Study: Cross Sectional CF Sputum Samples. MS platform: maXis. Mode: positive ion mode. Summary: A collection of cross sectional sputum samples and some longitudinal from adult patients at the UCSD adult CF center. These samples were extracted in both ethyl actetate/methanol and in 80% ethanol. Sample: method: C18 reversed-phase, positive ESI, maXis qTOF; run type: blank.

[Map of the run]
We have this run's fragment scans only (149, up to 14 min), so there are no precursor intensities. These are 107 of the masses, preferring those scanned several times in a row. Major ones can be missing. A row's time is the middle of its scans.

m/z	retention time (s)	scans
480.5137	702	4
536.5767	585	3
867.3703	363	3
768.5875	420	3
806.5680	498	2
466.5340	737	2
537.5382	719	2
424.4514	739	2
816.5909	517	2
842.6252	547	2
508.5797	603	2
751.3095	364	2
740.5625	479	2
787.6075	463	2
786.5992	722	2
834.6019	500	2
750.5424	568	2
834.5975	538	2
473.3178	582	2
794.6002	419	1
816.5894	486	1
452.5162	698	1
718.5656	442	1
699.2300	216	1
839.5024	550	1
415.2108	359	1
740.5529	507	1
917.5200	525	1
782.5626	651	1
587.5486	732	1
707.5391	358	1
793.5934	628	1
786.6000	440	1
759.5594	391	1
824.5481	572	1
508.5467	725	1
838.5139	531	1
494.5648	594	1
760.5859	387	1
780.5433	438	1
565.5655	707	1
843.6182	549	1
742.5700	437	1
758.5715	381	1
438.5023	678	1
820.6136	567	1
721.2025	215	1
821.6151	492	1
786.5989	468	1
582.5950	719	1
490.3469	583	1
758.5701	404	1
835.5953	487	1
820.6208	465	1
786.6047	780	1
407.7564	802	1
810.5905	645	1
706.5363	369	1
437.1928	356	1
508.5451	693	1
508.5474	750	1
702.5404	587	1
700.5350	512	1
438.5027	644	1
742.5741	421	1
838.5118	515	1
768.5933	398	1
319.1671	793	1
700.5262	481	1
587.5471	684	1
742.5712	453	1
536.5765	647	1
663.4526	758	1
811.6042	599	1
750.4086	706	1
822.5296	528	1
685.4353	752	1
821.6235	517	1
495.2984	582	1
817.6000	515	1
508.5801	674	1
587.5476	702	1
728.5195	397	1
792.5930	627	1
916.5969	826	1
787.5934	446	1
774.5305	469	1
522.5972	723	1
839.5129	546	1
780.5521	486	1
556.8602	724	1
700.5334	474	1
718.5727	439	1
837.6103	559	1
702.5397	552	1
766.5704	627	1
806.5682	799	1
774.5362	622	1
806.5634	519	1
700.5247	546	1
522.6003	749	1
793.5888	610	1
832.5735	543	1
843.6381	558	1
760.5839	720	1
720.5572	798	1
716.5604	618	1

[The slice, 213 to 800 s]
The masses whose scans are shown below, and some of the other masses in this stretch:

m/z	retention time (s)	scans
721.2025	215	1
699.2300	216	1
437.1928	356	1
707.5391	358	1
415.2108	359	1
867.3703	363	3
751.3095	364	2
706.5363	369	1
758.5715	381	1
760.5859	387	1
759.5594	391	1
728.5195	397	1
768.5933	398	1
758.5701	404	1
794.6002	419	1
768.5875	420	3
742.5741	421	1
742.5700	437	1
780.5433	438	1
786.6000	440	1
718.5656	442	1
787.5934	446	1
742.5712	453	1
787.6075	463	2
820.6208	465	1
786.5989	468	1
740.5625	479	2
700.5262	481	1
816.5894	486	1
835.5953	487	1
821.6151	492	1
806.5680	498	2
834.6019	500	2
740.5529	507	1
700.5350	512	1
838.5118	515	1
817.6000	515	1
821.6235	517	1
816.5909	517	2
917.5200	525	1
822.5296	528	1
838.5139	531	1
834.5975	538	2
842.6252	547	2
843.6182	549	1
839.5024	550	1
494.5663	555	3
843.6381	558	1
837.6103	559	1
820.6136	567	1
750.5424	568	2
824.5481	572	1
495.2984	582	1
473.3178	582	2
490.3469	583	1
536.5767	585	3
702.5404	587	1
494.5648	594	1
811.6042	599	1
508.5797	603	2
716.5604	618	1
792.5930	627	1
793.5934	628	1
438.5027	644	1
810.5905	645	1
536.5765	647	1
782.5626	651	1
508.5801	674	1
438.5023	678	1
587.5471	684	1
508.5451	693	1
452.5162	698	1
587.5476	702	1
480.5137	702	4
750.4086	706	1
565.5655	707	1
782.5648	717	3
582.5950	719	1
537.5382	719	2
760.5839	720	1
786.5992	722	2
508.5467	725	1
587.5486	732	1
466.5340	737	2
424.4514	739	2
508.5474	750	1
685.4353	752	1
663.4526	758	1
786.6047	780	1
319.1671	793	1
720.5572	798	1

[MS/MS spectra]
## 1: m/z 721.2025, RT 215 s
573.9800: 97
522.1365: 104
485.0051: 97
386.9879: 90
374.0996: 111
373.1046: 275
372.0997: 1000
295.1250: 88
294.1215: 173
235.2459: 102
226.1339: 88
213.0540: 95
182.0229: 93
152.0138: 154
Best ion formula, uncertain: C32H38N6NaO8S2+. This scan alone may not settle the call. Estimated probability 0.71.

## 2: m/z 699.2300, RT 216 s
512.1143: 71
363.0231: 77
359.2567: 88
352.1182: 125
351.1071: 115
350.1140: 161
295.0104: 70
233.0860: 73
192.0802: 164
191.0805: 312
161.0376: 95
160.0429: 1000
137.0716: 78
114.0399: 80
Best ion formula, uncertain: C32H39N6O8S2+. This ion alone may not settle the call. Estimated probability 0.52.

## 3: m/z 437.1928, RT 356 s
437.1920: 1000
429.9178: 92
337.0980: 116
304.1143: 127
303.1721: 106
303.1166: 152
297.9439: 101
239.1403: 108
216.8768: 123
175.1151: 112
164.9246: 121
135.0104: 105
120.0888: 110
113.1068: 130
Best ion formula, uncertain: C24H30NaO6+. This scan alone may not settle the call.

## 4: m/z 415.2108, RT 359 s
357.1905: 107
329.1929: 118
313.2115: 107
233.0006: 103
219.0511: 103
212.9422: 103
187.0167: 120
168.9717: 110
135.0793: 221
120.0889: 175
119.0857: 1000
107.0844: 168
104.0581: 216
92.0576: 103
Best ion formula, uncertain: C24H31O6+. This scan alone may not settle the call. Estimated probability 0.84.

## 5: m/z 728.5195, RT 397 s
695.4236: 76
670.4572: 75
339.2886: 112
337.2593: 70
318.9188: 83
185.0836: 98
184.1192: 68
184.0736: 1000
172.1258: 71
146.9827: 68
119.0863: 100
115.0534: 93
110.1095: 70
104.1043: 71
Likely the lipid PC 32:3 (C40H74NO8P, [M+H]+). Estimated probability 0.74.

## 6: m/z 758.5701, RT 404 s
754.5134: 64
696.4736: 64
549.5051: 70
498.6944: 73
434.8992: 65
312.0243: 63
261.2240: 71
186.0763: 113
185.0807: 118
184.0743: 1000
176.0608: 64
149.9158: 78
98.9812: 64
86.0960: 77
Ion C42H81NO8P+, likely [M+H]+ of C42H80NO8P; structure open. Estimated probability 0.78. Likely class: Glycerophospholipids.

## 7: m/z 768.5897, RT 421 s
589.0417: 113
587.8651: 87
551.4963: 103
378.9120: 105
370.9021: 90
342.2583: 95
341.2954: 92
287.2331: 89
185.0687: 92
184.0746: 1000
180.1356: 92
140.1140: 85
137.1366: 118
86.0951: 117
Best ion formula, uncertain: C44H83NO7P+. Estimated probability 0.81. Likely class: Glycerophospholipids.

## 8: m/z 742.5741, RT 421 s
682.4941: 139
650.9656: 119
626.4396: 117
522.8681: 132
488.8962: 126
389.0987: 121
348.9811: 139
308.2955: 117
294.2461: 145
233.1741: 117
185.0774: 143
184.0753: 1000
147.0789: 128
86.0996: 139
Fragment formulas: 308.2955 C20H38NO+, 233.1741 C12H25O4+. Likely the lipid PC O-34:3 (C42H80NO7P, [M+H]+).

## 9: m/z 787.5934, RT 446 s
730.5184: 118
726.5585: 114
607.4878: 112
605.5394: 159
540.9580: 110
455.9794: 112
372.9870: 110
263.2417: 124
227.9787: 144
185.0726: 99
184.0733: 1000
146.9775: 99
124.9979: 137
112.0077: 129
Best ion formula, uncertain: C43H84N2O8P+.

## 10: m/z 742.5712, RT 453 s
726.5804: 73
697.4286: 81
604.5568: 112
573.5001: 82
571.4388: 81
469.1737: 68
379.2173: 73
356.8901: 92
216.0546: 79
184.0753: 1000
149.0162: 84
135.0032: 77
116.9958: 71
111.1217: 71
Ion C42H81NO7P+, likely [M+H]+ of C42H80NO7P; structure open. Estimated probability 0.74. Likely class: Glycerophospholipids.

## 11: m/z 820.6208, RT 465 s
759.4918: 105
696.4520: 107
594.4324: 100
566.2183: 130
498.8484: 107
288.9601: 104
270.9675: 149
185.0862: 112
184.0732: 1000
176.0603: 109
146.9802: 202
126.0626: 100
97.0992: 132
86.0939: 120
Likely the lipid PC O-40:6 (C48H86NO7P, [M+H]+).

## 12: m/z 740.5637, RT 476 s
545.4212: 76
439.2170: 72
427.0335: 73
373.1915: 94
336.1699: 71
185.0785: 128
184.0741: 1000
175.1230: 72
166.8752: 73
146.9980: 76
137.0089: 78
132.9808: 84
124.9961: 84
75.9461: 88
A weak lead: PC O-34:4, C42H78NO7P, [M+H]+. This scan alone may not settle the call. Estimated probability 0.62.

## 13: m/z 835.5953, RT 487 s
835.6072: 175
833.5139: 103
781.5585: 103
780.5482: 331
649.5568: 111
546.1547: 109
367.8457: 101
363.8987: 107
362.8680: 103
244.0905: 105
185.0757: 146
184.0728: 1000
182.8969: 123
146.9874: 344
Peaks explained: 781.5585 C47H78N2O5P+, 780.5482 C44H79NO8P+. Best ion formula, uncertain: C47H84N2O8P+. Estimated probability 0.78.

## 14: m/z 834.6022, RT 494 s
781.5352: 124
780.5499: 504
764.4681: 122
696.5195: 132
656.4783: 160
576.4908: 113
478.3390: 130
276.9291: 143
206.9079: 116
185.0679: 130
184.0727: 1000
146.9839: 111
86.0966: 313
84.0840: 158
Assigned ions: 780.5499 C44H79NO8P+, 86.0966 C5H12N+. Best ion formula, uncertain: C48H85NO8P+. Estimated probability 0.74. Likely class: Glycerophospholipids.

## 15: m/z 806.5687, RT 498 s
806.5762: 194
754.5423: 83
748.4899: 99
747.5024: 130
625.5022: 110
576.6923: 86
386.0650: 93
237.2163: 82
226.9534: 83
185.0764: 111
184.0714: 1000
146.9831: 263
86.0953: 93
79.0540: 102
Best ion formula, uncertain: C46H81NO8P+.

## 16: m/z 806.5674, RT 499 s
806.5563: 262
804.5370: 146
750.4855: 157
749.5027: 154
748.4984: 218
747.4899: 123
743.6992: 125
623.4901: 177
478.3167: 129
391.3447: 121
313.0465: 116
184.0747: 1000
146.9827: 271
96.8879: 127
Likely the lipid PC 38:6 (C46H80NO8P, [M+H]+). Estimated probability 0.74.

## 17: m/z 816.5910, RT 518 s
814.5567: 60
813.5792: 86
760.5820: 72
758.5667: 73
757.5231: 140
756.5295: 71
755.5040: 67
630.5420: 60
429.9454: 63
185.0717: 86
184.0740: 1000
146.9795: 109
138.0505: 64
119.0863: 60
Best ion formula, uncertain: C48H83NO7P+. Estimated probability 0.64.

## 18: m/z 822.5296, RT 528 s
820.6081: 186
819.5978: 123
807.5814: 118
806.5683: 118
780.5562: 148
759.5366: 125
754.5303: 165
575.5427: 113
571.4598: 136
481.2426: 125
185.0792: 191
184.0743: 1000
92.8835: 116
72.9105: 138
A weak lead: PS 39:6, C45H76NO10P, [M+H]+.

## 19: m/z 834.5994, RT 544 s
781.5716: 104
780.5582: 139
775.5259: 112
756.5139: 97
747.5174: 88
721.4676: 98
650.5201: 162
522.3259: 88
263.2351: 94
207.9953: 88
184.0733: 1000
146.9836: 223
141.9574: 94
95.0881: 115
Likely the lipid PC 40:6 (C48H84NO8P, [M+H]+). Estimated probability 0.74.

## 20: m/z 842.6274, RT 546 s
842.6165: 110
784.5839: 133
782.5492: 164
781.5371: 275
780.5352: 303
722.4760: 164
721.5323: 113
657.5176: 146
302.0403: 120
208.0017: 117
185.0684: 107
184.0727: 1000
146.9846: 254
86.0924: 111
Assigned ions: 784.5839 C44H83NO8P+, 302.0403 C11H13NO7P+, 146.9846 C4H4O4P+. A weak lead: PS 41:1, C47H90NO10P, [M+H-H2O]+. Estimated probability 0.57.

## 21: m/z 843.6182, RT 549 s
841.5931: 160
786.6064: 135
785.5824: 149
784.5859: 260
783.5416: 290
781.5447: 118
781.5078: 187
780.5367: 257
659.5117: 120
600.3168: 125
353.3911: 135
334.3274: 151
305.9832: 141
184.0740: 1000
Ion C46H88N2O9P+, likely [M+NH4]+ of C46H84NO9P; structure open. Estimated probability 0.74.

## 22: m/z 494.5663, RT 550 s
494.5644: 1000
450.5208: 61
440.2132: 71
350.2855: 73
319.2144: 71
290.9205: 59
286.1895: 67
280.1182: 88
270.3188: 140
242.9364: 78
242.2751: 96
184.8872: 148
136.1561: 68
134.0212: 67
Best ion formula, uncertain: C34H72N+. This scan alone may not settle the call.

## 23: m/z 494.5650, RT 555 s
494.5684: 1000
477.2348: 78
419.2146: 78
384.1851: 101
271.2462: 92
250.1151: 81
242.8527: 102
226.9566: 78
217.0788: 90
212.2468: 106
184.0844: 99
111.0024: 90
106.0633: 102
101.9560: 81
Best ion formula, uncertain: C34H72N+. This scan alone may not settle the call.

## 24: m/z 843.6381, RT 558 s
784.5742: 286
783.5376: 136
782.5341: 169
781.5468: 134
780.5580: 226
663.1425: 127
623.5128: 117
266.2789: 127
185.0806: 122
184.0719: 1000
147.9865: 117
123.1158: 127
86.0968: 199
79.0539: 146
No confident match or formula.

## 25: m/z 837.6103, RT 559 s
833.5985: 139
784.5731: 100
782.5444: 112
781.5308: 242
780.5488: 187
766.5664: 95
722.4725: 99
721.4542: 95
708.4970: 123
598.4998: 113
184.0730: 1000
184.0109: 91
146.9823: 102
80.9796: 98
Ion C47H86N2O8P+, likely [M+NH4]+ of C47H82NO8P; structure open. Estimated probability 0.74. Likely class: Glycerophospholipids.

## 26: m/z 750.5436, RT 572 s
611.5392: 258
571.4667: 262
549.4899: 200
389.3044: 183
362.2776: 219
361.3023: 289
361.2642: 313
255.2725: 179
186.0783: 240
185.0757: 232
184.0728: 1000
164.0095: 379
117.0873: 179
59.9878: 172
Best ion formula, uncertain: C43H77NO7P+. Estimated probability 0.74. Likely class: Glycerophospholipids.

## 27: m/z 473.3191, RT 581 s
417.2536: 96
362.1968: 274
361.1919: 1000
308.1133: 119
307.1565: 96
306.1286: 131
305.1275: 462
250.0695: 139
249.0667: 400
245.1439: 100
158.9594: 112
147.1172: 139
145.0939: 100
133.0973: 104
Ion C29H46O3P+, likely [M+H]+ of C29H45O3P; structure open. Estimated probability 0.84. Likely class: Benzene and substituted derivatives. This scan alone may not settle the call.
Possible structures for C29H45O3P [M+H]+ (probability): 20% CC(C)(C)c1ccc(OP(C)(=O)Oc2ccc(C(C)(C)C)cc2C(C)(C)C)c(C(C)(C)C)c1; 11% bis(2,4-ditert-butylphenyl) methyl phosphite, COP(Oc1ccc(C(C)(C)C)cc1C(C)(C)C)Oc1ccc(C(C)(C)C)cc1C(C)(C)C; 9% Cc1cc(C(C)(C)C)c(OP(O)Oc2ccc(C(C)(C)C)cc2C(C)(C)C)c(C(C)(C)C)c1; 60% none of these

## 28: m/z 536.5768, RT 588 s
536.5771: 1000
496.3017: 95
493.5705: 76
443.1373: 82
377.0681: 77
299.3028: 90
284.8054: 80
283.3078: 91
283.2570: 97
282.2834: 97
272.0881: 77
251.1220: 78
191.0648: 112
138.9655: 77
Best ion formula, uncertain: C36H74NO+. This scan alone may not settle the call.

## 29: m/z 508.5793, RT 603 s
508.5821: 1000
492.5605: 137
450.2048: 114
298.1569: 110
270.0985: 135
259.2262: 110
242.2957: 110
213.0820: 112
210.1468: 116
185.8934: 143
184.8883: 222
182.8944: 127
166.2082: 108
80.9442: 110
Best ion formula, uncertain: C35H74N+. This scan alone may not settle the call. Much of the strong signal is not assigned to this ion.

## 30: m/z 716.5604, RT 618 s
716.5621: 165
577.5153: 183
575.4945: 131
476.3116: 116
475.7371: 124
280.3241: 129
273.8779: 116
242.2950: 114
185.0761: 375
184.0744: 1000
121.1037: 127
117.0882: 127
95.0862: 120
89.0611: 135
[M+H]+ of PC O-32:2, C40H78NO7P (rule-based lipid annotation).

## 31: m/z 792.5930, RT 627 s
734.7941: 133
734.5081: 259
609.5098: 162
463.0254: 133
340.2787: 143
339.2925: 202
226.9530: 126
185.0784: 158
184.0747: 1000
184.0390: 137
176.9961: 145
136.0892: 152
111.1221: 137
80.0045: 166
Best ion formula, uncertain: C44H84NNaO7P+. This ion alone may not settle the call. Estimated probability 0.52.

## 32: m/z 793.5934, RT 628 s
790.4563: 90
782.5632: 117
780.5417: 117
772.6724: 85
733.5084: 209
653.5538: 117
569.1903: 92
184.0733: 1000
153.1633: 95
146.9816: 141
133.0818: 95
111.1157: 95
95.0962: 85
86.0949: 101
Unknown.

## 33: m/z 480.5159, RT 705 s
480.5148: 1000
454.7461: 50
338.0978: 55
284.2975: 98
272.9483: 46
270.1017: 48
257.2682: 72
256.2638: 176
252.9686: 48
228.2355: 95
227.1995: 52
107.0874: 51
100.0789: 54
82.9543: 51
Best ion formula, uncertain: C32H66NO+. This scan alone may not settle the call.

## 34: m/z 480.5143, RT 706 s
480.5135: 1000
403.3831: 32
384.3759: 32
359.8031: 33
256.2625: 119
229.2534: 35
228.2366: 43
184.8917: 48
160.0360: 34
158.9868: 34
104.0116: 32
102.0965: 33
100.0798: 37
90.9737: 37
Best ion formula, uncertain: C32H66NO+.

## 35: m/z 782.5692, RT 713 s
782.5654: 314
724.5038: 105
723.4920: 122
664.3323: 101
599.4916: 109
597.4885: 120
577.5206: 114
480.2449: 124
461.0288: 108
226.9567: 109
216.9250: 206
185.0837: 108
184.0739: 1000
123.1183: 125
Likely the lipid PC 36:4 (C44H80NO8P, [M+H]+). Estimated probability 0.74.

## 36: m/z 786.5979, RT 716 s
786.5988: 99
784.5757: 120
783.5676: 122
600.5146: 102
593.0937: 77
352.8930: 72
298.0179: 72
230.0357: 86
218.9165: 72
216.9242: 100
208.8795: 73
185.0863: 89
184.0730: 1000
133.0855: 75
[M+H]+ of PC 36:2, C44H84NO8P (rule-based lipid annotation). Sum composition; the individual chains are not resolved.

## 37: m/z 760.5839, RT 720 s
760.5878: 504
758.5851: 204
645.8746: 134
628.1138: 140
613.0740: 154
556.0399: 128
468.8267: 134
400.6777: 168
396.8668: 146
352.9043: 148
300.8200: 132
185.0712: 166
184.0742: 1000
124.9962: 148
[M+H]+ of PC 34:1, C42H82NO8P (rule-based lipid annotation).

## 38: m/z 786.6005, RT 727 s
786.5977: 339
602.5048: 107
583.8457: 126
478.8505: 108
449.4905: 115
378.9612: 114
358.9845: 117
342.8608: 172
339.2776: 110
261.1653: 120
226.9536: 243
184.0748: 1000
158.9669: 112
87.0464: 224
[M+H]+ of PC 36:2, C44H84NO8P (rule-based lipid annotation).

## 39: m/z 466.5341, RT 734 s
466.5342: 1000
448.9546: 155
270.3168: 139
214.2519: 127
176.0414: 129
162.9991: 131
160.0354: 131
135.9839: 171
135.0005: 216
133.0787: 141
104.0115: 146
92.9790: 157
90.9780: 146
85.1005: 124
Best ion formula, uncertain: C32H68N+. Much of the strong signal is not assigned to this ion.

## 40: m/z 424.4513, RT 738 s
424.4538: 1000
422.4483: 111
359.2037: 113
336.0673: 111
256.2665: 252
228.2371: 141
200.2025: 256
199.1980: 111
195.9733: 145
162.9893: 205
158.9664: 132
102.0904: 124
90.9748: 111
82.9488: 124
Best ion formula, uncertain: C28H58NO+. Much of the strong signal is not assigned to this ion.

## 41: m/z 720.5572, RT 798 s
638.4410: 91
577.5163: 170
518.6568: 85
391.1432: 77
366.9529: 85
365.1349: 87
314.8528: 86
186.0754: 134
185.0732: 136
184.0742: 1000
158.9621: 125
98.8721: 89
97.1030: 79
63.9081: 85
[M+H]+ of PC 31:0, C39H78NO8P (rule-based lipid annotation).

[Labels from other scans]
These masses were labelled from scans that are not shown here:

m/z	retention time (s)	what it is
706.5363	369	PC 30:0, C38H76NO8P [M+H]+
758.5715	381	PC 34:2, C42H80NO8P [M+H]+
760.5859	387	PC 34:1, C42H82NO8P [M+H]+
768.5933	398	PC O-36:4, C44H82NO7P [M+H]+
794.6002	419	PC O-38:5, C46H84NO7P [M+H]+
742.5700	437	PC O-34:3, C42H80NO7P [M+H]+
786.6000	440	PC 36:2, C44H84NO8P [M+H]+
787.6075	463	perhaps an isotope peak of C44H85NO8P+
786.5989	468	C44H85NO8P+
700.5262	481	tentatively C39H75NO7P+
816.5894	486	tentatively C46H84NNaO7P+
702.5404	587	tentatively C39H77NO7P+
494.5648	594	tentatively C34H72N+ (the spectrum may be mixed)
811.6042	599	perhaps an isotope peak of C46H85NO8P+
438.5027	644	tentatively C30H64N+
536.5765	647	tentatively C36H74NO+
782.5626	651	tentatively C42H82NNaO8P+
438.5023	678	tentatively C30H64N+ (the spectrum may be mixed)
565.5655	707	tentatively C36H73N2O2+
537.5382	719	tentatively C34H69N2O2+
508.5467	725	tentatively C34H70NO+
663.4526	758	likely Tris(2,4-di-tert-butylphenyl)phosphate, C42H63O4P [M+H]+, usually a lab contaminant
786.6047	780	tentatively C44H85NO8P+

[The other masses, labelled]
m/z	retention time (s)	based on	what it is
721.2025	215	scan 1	tentatively C32H38N6NaO8S2+
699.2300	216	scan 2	tentatively C32H39N6O8S2+
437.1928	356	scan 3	tentatively C24H30NaO6+
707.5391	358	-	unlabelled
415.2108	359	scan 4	tentatively C24H31O6+
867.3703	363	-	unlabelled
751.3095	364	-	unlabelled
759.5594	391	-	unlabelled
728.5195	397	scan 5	likely PC 32:3, C40H74NO8P [M+H]+
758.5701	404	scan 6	probably C42H80NO8P [M+H]+
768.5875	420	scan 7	tentatively C44H83NO7P+
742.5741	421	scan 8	likely PC O-34:3, C42H80NO7P [M+H]+
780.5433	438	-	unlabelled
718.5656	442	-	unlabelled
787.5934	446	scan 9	tentatively C43H84N2O8P+
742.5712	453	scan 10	probably C42H80NO7P [M+H]+
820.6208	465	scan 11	likely PC O-40:6, C48H86NO7P [M+H]+
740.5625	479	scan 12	tentatively PC O-34:4, C42H78NO7P [M+H]+
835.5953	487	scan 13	tentatively C47H84N2O8P+
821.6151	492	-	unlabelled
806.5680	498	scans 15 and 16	likely PC 38:6, C46H80NO8P [M+H]+
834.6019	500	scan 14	tentatively C48H85NO8P+
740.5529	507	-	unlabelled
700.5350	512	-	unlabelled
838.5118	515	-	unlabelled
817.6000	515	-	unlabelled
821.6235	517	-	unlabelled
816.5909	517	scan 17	tentatively C48H83NO7P+
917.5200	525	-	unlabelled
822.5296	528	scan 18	tentatively PS 39:6, C45H76NO10P [M+H]+
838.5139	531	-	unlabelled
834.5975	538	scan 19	likely PC 40:6, C48H84NO8P [M+H]+
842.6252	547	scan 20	tentatively PS 41:1, C47H90NO10P [M+H-H2O]+
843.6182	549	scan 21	probably C46H84NO9P [M+NH4]+
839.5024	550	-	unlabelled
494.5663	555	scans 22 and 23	tentatively C34H72N+
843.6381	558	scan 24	unlabelled
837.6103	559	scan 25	probably C47H82NO8P [M+NH4]+
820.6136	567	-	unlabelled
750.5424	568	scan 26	tentatively C43H77NO7P+
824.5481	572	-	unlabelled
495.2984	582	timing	probably [M+Na]+ of the molecule that gives 473.3178 (C29H45O3P)
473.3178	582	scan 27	probably C29H45O3P [M+H]+
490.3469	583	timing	probably [M+NH4]+ of the molecule that gives 473.3178 (C29H45O3P)
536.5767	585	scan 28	tentatively C36H74NO+
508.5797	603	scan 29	tentatively C35H74N+ (the spectrum may be mixed)
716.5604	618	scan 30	PC O-32:2, C40H78NO7P [M+H]+
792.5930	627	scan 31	tentatively C44H84NNaO7P+
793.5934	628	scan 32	unlabelled
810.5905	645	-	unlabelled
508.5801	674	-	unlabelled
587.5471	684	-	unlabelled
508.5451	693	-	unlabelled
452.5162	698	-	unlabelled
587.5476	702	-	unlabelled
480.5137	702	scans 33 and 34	tentatively C32H66NO+
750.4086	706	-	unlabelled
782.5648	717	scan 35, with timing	likely PC 36:4, C44H80NO8P [M+H]+, though it may just be [M+Na]+ of the molecule that gives 760.5839 (PC 34:1)
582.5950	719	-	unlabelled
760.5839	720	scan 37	PC 34:1, C42H82NO8P [M+H]+
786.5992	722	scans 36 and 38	PC 36:2, C44H84NO8P [M+H]+
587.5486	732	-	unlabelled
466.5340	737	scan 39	tentatively C32H68N+ (the spectrum may be mixed)
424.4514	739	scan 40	tentatively C28H58NO+ (the spectrum may be mixed)
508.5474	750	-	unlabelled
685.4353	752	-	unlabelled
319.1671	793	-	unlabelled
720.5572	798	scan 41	PC 31:0, C39H78NO8P [M+H]+

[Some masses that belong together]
- At 582 s, 3 masses probably come from one molecule, C29H45O3P: 473.3178 [M+H]+, 495.2984 [M+Na]+ and 490.3469 [M+NH4]+.